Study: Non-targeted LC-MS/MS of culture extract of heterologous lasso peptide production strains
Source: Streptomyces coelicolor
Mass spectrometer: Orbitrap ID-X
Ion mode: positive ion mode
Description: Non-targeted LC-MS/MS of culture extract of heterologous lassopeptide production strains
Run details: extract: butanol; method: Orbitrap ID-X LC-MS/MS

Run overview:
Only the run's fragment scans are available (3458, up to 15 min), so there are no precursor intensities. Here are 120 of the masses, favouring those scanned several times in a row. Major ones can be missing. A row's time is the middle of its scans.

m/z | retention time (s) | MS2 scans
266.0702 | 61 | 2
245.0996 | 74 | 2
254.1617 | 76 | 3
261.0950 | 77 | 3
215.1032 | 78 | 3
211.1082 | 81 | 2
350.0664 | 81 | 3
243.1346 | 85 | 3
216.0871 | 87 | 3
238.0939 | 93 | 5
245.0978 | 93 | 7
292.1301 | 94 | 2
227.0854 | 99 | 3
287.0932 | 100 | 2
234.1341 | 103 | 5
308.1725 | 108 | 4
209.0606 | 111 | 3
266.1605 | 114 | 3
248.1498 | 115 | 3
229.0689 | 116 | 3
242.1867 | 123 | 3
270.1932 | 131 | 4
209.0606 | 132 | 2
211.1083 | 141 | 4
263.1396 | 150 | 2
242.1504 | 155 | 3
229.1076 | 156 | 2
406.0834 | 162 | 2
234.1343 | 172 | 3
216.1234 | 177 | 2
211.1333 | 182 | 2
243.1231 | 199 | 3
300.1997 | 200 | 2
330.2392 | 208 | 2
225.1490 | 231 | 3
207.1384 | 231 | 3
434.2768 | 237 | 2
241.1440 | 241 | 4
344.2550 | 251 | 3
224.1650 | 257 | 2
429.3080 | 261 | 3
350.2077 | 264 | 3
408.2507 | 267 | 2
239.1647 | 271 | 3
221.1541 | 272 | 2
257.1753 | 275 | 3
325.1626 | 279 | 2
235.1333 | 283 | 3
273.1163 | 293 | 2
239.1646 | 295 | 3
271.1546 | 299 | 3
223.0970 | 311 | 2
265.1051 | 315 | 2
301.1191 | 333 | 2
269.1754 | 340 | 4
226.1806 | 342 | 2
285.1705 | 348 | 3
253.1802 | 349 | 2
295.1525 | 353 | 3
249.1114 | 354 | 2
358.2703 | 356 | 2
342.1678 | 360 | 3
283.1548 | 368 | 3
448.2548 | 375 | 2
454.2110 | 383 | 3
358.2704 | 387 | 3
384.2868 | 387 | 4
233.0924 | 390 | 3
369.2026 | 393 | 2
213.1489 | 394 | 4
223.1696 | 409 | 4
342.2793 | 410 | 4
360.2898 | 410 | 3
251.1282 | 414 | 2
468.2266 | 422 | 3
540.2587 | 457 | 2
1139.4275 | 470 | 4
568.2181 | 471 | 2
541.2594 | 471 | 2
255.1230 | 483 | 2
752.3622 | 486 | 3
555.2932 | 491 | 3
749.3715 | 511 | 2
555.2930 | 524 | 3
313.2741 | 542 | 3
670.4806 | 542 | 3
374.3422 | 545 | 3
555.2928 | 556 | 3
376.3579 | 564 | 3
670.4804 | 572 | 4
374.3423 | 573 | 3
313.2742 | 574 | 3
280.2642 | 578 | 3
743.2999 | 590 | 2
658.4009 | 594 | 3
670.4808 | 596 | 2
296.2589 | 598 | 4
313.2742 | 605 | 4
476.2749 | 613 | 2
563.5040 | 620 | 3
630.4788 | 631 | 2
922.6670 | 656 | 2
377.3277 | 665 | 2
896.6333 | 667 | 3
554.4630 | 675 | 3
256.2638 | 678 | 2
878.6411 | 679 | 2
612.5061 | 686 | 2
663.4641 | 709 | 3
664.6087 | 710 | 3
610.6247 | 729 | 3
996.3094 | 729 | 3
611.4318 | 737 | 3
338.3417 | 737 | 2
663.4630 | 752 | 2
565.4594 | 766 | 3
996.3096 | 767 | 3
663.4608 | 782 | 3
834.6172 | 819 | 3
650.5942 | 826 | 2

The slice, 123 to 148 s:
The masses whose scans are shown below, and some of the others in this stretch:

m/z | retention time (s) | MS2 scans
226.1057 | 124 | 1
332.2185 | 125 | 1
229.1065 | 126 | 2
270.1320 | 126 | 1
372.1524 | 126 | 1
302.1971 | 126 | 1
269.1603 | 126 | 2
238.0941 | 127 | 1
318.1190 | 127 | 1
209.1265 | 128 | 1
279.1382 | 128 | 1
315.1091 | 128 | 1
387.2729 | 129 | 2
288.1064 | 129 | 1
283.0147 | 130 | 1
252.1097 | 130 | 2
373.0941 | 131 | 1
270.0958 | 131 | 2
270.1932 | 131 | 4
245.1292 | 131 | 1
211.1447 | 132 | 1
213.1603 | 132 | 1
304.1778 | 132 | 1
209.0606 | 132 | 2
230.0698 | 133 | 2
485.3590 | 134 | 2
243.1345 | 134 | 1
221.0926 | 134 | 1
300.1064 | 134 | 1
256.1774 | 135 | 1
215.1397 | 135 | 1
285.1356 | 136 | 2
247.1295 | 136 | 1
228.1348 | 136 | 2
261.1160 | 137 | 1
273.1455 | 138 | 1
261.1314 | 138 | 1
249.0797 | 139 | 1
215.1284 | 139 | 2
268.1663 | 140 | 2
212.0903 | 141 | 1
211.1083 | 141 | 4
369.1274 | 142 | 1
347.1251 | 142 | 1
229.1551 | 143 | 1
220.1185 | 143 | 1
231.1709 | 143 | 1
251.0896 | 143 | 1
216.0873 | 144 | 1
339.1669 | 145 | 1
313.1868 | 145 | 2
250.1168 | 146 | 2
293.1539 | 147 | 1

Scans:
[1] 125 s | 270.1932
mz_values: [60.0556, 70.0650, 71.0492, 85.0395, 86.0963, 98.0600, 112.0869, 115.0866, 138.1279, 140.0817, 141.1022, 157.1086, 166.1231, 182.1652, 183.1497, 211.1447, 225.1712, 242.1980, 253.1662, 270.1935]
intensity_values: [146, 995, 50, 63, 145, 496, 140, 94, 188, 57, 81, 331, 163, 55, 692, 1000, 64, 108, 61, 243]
Composition C12H24N5O2+; not identified further. (p = 1.00). Likely class: Carboxylic acids and derivatives.
Peak formulas, by exact mass: 70.0650 C4H8N+; 71.0492 C4H7O+ (loss of C8H17N5O); 85.0395 C3H5N2O+ (loss of C9H19N3O); 86.0963 C5H12N+ (loss of C7H12N4O2); 98.0600 C5H8NO+ (loss of C7H16N4O); 112.0869 C5H10N3+ (loss of C7H14N2O2); 115.0866 C5H11N2O+ (loss of C7H13N3O); 138.1279 C9H16N+ (loss of C3H8N4O2); 140.0817 C6H10N3O+ (loss of C6H14N2O); 141.1022 C7H13N2O+ (loss of C5H11N3O); 157.1086 C6H13N4O+ (loss of C6H11NO); 166.1231 C10H16NO+ (loss of C2H8N4O); 182.1652 C10H20N3+ (loss of C2H4N2O2); 183.1497 C10H19N2O+ (loss of C2H5N3O); 211.1447 C11H19N2O2+ (loss of CH5N3); 225.1712 C11H21N4O+ (loss of CH3NO); 242.1980 C11H24N5O+ (loss of CO); 253.1662 C12H21N4O2+ (loss of NH3); 270.1935 precursor

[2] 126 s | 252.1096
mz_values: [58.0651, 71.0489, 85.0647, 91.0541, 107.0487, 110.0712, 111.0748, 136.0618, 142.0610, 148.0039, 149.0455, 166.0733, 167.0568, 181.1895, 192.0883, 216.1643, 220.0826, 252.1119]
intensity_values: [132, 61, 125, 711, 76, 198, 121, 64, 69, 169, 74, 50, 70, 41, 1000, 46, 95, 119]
C10H14N5O3+; most likely C10H13N5O3 as [M+H]+. No structure assigned. (p = 0.92).
Peak formulas, by exact mass: 58.0651 C3H8N+ (loss of C7H6N4O3); 71.0489 C4H7O+ (loss of C6H7N5O2); 85.0647 C5H9O+ (loss of C5H5N5O2); 91.0541 C7H7+ (loss of C3H7N5O3); 107.0487 C7H7O+ (loss of C3H7N5O2); 110.0712 C5H8N3+ (loss of C5H6N2O3); 136.0618 C5H6N5+ (loss of C5H8O3); 142.0610 C5H8N3O2+ (loss of C5H6N2O); 149.0455 C6H5N4O+ (loss of C4H9NO2); 167.0568 C6H7N4O2+ (loss of C4H7NO); 192.0883 C8H10N5O+ (loss of C2H4O2); 220.0826 C9H10N5O2+ (loss of CH4O); 252.1119 precursor

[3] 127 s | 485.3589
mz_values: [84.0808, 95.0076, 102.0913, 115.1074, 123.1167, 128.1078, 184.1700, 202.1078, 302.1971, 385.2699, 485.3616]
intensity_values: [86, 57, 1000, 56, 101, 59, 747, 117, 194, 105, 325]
C26H49N2O6+; most likely C26H48N2O6 as [M+H]+. No structure assigned. (p = 0.99). Likely class: Piperidines.
Possible structures for C26H48N2O6 [M+H]+ (probability): CC1(C)CC(OC(=O)CCC(=O)OC2CC(C)(C)N(CCO)C(C)(C)C2)CC(C)(C)N1CCO: 49%; CCON1C(C)(C)CC(OC(=O)CCC(=O)OC2CC(C)(C)N(OCC)C(C)(C)C2)CC1(C)C: 5%; something else: 46%
Peak formulas, by exact mass: 84.0808 C5H10N+; 102.0913 C5H12NO+; 123.1167 C9H15+; 128.1078 C7H14NO+; 184.1700 C11H22NO+; 202.1078 C9H16NO4+; 302.1971 C15H28NO5+ (loss of C11H21NO); 385.2699 C20H37N2O5+ (loss of C6H12O); 485.3616 precursor

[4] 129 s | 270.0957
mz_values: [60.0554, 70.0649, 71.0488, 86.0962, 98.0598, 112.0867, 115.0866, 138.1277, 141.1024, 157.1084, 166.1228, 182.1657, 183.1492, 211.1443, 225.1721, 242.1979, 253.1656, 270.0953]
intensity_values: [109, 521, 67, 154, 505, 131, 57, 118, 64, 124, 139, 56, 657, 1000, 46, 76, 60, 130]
Ion formula probably C10H17NNaO6+. This ion alone may not settle the call.

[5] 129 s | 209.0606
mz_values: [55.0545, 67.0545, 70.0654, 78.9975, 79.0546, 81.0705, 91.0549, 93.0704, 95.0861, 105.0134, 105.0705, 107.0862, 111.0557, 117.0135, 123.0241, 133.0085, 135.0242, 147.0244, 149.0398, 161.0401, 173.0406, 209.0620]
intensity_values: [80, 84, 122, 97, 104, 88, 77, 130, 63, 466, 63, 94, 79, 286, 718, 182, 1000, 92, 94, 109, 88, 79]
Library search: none. Formula: undetermined. By mass alone: 70.0654 C4H8N+, 67.0545 C5H7+, 55.0545 C4H7+.

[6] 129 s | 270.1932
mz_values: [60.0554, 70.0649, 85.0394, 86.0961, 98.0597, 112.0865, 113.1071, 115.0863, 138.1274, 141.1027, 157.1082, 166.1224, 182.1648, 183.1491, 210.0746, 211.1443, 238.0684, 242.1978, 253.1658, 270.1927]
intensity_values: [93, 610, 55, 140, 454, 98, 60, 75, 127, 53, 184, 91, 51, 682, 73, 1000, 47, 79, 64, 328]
C12H24N5O2+; most likely C12H23N5O2 as [M+H]+. No structure assigned. (p = 0.97). Likely class: Carboxylic acids and derivatives.
Possible structures for C12H23N5O2 [M+H]+ (probability): cyclo(L-Leu-Arg), CC(C)CC1NC(=O)C(CCCNC(=N)N)NC1=O: 44%; CCC(C)C1NC(=O)C(CCCNC(=N)N)NC1=O (in silico): 7%; something else: 49%
Peak formulas, by exact mass: 70.0649 C4H8N+; 85.0394 C3H5N2O+ (loss of C9H19N3O); 86.0961 C5H12N+ (loss of C7H12N4O2); 98.0597 C5H8NO+ (loss of C7H16N4O); 112.0865 C5H10N3+ (loss of C7H14N2O2); 113.1071 C6H13N2+ (loss of C6H11N3O2); 115.0863 C5H11N2O+ (loss of C7H13N3O); 138.1274 C9H16N+ (loss of C3H8N4O2); 141.1027 C7H13N2O+ (loss of C5H11N3O); 157.1082 C6H13N4O+ (loss of C6H11NO); 166.1224 C10H16NO+ (loss of C2H8N4O); 182.1648 C10H20N3+ (loss of C2H4N2O2); 183.1491 C10H19N2O+ (loss of C2H5N3O); 211.1443 C11H19N2O2+ (loss of CH5N3); 242.1978 C11H24N5O+ (loss of CO); 253.1658 C12H21N4O2+ (loss of NH3); 270.1927 precursor

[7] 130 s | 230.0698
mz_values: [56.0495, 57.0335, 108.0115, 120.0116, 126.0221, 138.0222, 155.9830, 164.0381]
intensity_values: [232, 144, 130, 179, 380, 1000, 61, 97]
[M+H]+ of TES (C6H15NO6S); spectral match. O=S(=O)(O)CCNC(CO)(CO)CO. Compound class: Organic acids and derivatives / Organic sulfonic acids and derivatives.
Peak formulas, by exact mass: 56.0495 C3H6N+; 57.0335 C3H5O+; 108.0115 C2H6NO2S+ (loss of C4H10O4); 120.0116 C3H6NO2S+; 126.0221 C2H8NO3S+ (loss of C4H8O3); 138.0222 C3H8NO3S+ (loss of C3H8O3); 164.0381 C5H10NO3S+

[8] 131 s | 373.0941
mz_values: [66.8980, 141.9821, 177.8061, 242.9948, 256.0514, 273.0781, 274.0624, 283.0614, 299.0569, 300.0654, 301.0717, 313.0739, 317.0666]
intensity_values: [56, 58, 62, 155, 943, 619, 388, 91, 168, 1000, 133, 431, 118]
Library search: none. Ranked ion formulas (unconfirmed): C20H13N4O4+, score 0.33.

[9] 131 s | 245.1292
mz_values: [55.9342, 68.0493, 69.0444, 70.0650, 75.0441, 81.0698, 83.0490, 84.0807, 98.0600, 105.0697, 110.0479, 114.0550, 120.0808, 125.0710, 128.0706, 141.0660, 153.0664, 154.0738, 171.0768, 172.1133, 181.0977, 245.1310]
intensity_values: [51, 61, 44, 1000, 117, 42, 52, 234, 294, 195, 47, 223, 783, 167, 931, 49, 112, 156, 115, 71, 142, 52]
Likely cyclo(L-Phe-D-Pro), O=C1NC(Cc2ccccc2)C(=O)N2CCCC12 or a close isomer (C14H16N2O2, [M+H]+). (p = 0.78).
Peak formulas, by exact mass: 68.0493 C4H6N+ (loss of C10H11NO2); 69.0444 C3H5N2+ (loss of C11H12O2); 70.0650 C4H8N+ (loss of C10H9NO2); 75.0441 C3H7O2+ (loss of C11H10N2); 81.0698 C6H9+ (loss of C8H8N2O2); 83.0490 C5H7O+ (loss of C9H10N2O); 84.0807 C5H10N+ (loss of C9H7NO2); 98.0600 C5H8NO+ (loss of C9H9NO); 105.0697 C8H9+ (loss of C6H8N2O2); 114.0550 C5H8NO2+ (loss of C9H9N); 120.0808 C8H10N+ (loss of C6H7NO2); 125.0710 C6H9N2O+ (loss of C8H8O); 128.0706 C6H10NO2+ (loss of C8H7N); 141.0660 C6H9N2O2+ (loss of C8H8); 153.0664 C7H9N2O2+ (loss of C7H8); 154.0738 C7H10N2O2+•; 181.0977 C9H13N2O2+ (loss of C5H4); 245.1310 precursor

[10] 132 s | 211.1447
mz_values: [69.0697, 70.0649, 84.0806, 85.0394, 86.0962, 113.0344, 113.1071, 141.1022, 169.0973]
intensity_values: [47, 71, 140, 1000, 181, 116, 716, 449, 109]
Composition C11H19N2O2+; not identified further. (p = 1.00). Likely class: Carboxylic acids and derivatives.
Peak formulas, by exact mass: 69.0697 C5H9+ (loss of C6H10N2O2); 70.0649 C4H8N+ (loss of C7H11NO2); 84.0806 C5H10N+ (loss of C6H9NO2); 85.0394 C3H5N2O+ (loss of C8H14O); 86.0962 C5H12N+ (loss of C6H7NO2); 113.0344 C4H5N2O2+ (loss of C7H14); 113.1071 C6H13N2+ (loss of C5H6O2); 141.1022 C7H13N2O+ (loss of C4H6O); 169.0973 C8H13N2O2+ (loss of C3H6)

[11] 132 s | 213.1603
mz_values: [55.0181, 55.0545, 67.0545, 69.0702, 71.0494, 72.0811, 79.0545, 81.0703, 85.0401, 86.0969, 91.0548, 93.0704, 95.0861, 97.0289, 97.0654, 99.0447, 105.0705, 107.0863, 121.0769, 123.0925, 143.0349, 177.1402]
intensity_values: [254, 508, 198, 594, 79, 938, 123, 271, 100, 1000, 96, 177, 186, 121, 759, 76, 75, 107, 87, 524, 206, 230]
C11H21N2O2+; most likely C11H20N2O2 as [M+H]+. No structure assigned. (p = 0.96). Likely class: Carboxylic acids and derivatives.
Peak formulas, by exact mass: 55.0181 C3H3O+ (loss of C8H18N2O); 55.0545 C4H7+ (loss of C7H14N2O2); 67.0545 C5H7+ (loss of C6H14N2O2); 69.0702 C5H9+ (loss of C6H12N2O2); 71.0494 C4H7O+ (loss of C7H14N2O); 72.0811 C4H10N+ (loss of C7H11NO2); 79.0545 C6H7+ (loss of C5H14N2O2); 81.0703 C6H9+ (loss of C5H12N2O2); 85.0401 C3H5N2O+ (loss of C8H16O); 86.0969 C5H12N+ (loss of C6H9NO2); 91.0548 C7H7+; 93.0704 C7H9+ (loss of C4H12N2O2); 95.0861 C7H11+ (loss of C4H10N2O2); 97.0289 C5H5O2+ (loss of C6H16N2); 97.0654 C6H9O+ (loss of C5H12N2O); 99.0447 C5H7O2+ (loss of C6H14N2); 105.0705 C8H9+; 107.0863 C8H11+ (loss of C3H10N2O2); 123.0925 C7H11N2+ (loss of C4H10O2)

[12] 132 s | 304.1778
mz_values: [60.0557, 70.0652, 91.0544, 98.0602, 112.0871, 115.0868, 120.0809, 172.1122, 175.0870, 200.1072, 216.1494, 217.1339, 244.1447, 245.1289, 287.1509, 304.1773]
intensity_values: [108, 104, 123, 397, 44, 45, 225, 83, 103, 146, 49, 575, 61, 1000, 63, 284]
Likely N=C(N)NCCCC1NC(=O)C(Cc2ccccc2)NC1=O or a close isomer (C15H21N5O2, [M+H]+). (p = 0.74). Likely class: Carboxylic acids and derivatives.
Peak formulas, by exact mass: 70.0652 C4H8N+; 91.0544 C7H7+; 98.0602 C5H8NO+; 112.0871 C5H10N3+ (loss of C10H12N2O2); 115.0868 C5H11N2O+ (loss of C10H11N3O); 120.0809 C8H10N+ (loss of C7H12N4O2); 172.1122 C12H14N+ (loss of C3H8N4O2); 175.0870 C10H11N2O+ (loss of C5H11N3O); 200.1072 C13H14NO+ (loss of C2H8N4O); 216.1494 C13H18N3+ (loss of C2H4N2O2); 217.1339 C13H17N2O+ (loss of C2H5N3O); 244.1447 C14H18N3O+ (loss of CH4N2O); 245.1289 C14H17N2O2+ (loss of CH5N3); 287.1509 C15H19N4O2+ (loss of NH3); 304.1773 precursor

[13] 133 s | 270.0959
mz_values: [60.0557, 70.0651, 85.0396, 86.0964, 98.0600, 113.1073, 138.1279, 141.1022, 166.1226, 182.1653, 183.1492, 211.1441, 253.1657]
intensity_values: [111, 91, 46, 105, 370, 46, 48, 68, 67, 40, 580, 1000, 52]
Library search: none. Formula: undetermined. By mass alone: 166.1226 C10H16NO+, 98.0600 C5H8NO+, 86.0964 C5H12N+, 70.0651 C4H8N+.

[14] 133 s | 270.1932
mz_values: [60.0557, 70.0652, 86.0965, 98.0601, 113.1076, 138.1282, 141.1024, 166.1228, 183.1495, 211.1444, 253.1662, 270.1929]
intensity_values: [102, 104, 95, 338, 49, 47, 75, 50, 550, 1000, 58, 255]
C12H24N5O2+; most likely C12H23N5O2 as [M+H]+. No structure assigned. (p = 1.00). Likely class: Carboxylic acids and derivatives.
Possible structures for C12H23N5O2 [M+H]+ (probability): cyclo(L-Leu-Arg), CC(C)CC1NC(=O)C(CCCNC(=N)N)NC1=O: 44%; CCC(C)C1NC(=O)C(CCCNC(=N)N)NC1=O (in silico): 7%; something else: 49%
Peak formulas, by exact mass: 70.0652 C4H8N+; 86.0965 C5H12N+ (loss of C7H12N4O2); 98.0601 C5H8NO+ (loss of C7H16N4O); 113.1076 C6H13N2+ (loss of C6H11N3O2); 138.1282 C9H16N+ (loss of C3H8N4O2); 141.1024 C7H13N2O+ (loss of C5H11N3O); 166.1228 C10H16NO+ (loss of C2H8N4O); 183.1495 C10H19N2O+ (loss of C2H5N3O); 211.1444 C11H19N2O2+ (loss of CH5N3); 253.1662 C12H21N4O2+ (loss of NH3); 270.1929 precursor

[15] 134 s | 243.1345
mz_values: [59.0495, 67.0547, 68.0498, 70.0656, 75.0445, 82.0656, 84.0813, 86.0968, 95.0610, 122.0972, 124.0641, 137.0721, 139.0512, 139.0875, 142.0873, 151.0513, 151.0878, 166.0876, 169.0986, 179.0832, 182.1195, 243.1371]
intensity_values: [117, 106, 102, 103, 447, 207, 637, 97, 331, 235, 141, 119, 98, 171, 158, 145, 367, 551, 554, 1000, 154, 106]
Ion formula probably C11H19N2O4+. A better scan would help confirm this.

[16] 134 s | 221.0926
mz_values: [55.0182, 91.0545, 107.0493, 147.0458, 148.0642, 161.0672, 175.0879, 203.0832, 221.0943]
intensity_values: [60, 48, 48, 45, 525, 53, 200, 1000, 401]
C11H13N2O3+; most likely C11H12N2O3 as [M+H]+. No structure assigned.

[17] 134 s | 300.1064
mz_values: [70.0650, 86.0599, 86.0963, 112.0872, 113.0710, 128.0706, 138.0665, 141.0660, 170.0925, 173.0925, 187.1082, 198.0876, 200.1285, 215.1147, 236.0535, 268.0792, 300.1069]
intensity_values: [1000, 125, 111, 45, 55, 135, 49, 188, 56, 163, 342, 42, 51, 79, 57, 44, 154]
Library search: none. Formula: undetermined. By mass alone: 170.0925 C7H12N3O2+, 141.0660 C6H9N2O2+, 128.0706 C6H10NO2+, 113.0710 C5H9N2O+, 86.0963 C5H12N+, 86.0599 C4H8NO+, 70.0650 C4H8N+. Often a marker: 70.0650 (proline immonium); isomers are possible.

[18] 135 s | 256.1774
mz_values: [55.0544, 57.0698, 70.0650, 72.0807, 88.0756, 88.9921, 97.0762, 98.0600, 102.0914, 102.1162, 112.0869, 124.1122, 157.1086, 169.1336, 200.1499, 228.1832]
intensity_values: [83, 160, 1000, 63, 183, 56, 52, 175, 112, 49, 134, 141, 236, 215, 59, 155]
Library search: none. Ranked ion formulas (unconfirmed): C11H22N5O2+, score 0.75. The first would be C11H21N5O2 as [M+H]+. Assuming C11H22N5O2+: fragment formulas: 200.1499 C8H18N5O+, 169.1336 C9H17N2O+, 157.1086 C6H13N4O+, 124.1122 C8H14N+, 112.0869 C5H10N3+, 102.0914 C5H12NO+, 98.0600 C5H8NO+, 97.0762 C5H9N2+, 88.0756 C4H10NO+, 72.0807 C4H10N+, 70.0650 C4H8N+, 57.0698 C4H9+, 55.0544 C4H7+.

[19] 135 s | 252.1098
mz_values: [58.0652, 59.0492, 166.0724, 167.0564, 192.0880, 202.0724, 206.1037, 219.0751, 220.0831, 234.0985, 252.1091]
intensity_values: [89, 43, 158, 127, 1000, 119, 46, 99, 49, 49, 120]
C10H14N5O3+; most likely C10H13N5O3 as [M+H]+. No structure assigned. (p = 0.91).
Peak formulas, by exact mass: 58.0652 C3H8N+ (loss of C7H6N4O3); 59.0492 C3H7O+ (loss of C7H7N5O2); 166.0724 C6H8N5O+ (loss of C4H6O2); 167.0564 C6H7N4O2+ (loss of C4H7NO); 192.0880 C8H10N5O+ (loss of C2H4O2); 202.0724 C9H8N5O+; 206.1037 C9H12N5O+ (loss of CH2O2); 220.0831 C9H10N5O2+ (loss of CH4O); 234.0985 C10H12N5O2+ (loss of H2O); 252.1091 precursor

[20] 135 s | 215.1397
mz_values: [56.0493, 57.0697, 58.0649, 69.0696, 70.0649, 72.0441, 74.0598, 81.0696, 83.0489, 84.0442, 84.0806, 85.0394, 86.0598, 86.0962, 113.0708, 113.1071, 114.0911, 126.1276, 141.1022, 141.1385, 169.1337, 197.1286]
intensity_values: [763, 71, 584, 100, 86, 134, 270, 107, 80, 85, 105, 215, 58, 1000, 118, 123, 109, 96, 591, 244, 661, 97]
C10H19N2O3+; most likely C10H18N2O3 as [M+H]+. No structure assigned. (p = 0.97).
Peak formulas, by exact mass: 56.0493 C3H6N+ (loss of C7H13NO3); 57.0697 C4H9+ (loss of C6H10N2O3); 58.0649 C3H8N+ (loss of C7H11NO3); 69.0696 C5H9+ (loss of C5H10N2O3); 70.0649 C4H8N+ (loss of C6H11NO3); 72.0441 C3H6NO+ (loss of C7H13NO2); 74.0598 C3H8NO+ (loss of C7H11NO2); 81.0696 C6H9+ (loss of C4H10N2O3); 83.0489 C5H7O+ (loss of C5H12N2O2); 84.0442 C4H6NO+ (loss of C6H13NO2); 84.0806 C5H10N+ (loss of C5H9NO3); 85.0394 C3H5N2O+ (loss of C7H14O2); 86.0598 C4H8NO+ (loss of C6H11NO2); 86.0962 C5H12N+ (loss of C5H7NO3); 113.0708 C5H9N2O+ (loss of C5H10O2); 113.1071 C6H13N2+ (loss of C4H6O3); 114.0911 C6H12NO+ (loss of C4H7NO2); 126.1276 C8H16N+ (loss of C2H3NO3); 141.1022 C7H13N2O+ (loss of C3H6O2); 141.1385 C8H17N2+ (loss of C2H2O3); 169.1337 C9H17N2O+ (loss of CH2O2); 197.1286 C10H17N2O2+ (loss of H2O)

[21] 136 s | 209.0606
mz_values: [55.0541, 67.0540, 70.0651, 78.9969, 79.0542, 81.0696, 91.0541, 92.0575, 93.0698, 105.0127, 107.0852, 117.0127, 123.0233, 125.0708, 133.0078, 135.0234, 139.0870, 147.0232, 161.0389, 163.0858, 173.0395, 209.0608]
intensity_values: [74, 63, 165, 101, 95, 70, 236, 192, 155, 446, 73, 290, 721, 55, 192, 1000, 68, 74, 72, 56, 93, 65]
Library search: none. Formula: undetermined. By mass alone: 70.0651 C4H8N+, 67.0540 C5H7+, 55.0541 C4H7+. Often a marker: 70.0651 (proline immonium); isomers are possible.

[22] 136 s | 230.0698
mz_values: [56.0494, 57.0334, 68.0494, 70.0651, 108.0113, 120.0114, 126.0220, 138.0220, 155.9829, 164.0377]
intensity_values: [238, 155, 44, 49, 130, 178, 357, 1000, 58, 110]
C6H16NO6S+; most likely C6H15NO6S as [M+H]+. No structure assigned. (p = 1.00).
Possible structures for C6H15NO6S [M+H]+ (probability): TES, O=S(=O)(O)CCNC(CO)(CO)CO: 22%; something else: 78%
Peak formulas, by exact mass: 56.0494 C3H6N+; 57.0334 C3H5O+; 68.0494 C4H6N+; 70.0651 C4H8N+; 108.0113 C2H6NO2S+ (loss of C4H10O4); 120.0114 C3H6NO2S+; 126.0220 C2H8NO3S+ (loss of C4H8O3); 138.0220 C3H8NO3S+ (loss of C3H8O3); 164.0377 C5H10NO3S+

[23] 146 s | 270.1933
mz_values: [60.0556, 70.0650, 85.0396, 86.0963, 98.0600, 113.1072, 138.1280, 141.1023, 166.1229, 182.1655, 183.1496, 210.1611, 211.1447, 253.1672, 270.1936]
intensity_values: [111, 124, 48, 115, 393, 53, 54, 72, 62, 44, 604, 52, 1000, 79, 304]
C12H24N5O2+; most likely C12H23N5O2 as [M+H]+. No structure assigned. (p = 1.00). Likely class: Carboxylic acids and derivatives.
Possible structures for C12H23N5O2 [M+H]+ (probability): cyclo(L-Leu-Arg), CC(C)CC1NC(=O)C(CCCNC(=N)N)NC1=O: 44%; CCC(C)C1NC(=O)C(CCCNC(=N)N)NC1=O (in silico): 7%; something else: 49%
Peak formulas, by exact mass: 70.0650 C4H8N+; 85.0396 C3H5N2O+ (loss of C9H19N3O); 86.0963 C5H12N+ (loss of C7H12N4O2); 98.0600 C5H8NO+ (loss of C7H16N4O); 113.1072 C6H13N2+ (loss of C6H11N3O2); 138.1280 C9H16N+ (loss of C3H8N4O2); 141.1023 C7H13N2O+ (loss of C5H11N3O); 166.1229 C10H16NO+ (loss of C2H8N4O); 182.1655 C10H20N3+ (loss of C2H4N2O2); 183.1496 C10H19N2O+ (loss of C2H5N3O); 211.1447 C11H19N2O2+ (loss of CH5N3); 270.1936 precursor

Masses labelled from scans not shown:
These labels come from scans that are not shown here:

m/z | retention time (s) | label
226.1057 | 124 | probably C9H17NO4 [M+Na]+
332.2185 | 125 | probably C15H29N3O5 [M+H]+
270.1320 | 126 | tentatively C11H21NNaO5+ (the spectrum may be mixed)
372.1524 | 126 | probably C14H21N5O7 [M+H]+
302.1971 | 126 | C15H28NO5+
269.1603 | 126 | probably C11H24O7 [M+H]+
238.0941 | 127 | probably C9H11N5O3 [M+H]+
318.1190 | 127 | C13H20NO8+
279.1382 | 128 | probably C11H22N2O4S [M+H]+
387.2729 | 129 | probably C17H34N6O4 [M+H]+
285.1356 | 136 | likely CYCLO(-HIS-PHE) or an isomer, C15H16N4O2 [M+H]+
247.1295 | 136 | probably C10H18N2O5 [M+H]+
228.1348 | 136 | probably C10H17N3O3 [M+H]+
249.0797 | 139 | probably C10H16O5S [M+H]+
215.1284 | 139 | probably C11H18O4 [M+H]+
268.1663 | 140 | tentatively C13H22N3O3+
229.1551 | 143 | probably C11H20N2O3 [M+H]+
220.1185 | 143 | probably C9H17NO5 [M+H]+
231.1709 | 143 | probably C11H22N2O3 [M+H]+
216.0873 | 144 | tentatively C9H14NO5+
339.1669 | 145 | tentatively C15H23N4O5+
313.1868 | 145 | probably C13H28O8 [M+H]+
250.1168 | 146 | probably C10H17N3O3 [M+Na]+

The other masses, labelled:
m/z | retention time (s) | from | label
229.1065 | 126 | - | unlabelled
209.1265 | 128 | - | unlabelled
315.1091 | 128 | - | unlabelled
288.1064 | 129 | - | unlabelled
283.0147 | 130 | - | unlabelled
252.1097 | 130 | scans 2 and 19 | probably C10H13N5O3 [M+H]+
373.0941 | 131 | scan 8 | unlabelled
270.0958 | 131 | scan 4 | tentatively C10H17NNaO6+
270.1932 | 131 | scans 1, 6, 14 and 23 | probably C12H23N5O2 [M+H]+
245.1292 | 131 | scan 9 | likely cyclo(L-Phe-D-Pro) or an isomer, C14H16N2O2 [M+H]+
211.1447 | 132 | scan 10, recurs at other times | C11H19N2O2+ (perhaps background, or a peak's tail)
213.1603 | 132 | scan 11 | probably C11H20N2O2 [M+H]+
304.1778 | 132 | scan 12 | likely N=C(N)NCCCC1NC(=O)C(Cc2ccccc2)NC1=O or an isomer, C15H21N5O2 [M+H]+
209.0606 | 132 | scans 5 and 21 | unlabelled
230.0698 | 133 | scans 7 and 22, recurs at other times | putatively TES, C6H15NO6S [M+H]+, usually a lab contaminant (perhaps background, or a peak's tail)
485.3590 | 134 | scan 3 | probably C26H48N2O6 [M+H]+
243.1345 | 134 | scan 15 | tentatively C11H19N2O4+
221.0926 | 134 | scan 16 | probably C11H12N2O3 [M+H]+
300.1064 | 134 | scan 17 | unlabelled
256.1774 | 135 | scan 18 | unlabelled
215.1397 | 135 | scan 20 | probably C10H18N2O3 [M+H]+
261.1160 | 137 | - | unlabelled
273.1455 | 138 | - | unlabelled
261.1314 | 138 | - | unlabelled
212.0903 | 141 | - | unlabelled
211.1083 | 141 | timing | probably [M+H-NH3]+ of the molecule that gives 228.1348 (C10H17N3O3)
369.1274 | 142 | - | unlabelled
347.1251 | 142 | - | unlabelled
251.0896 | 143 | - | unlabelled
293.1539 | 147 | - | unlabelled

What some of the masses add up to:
- At 136 s, 2 masses probably come from one molecule, C10H17N3O3: 228.1348 [M+H]+ and 211.1083 [M+H-NH3]+.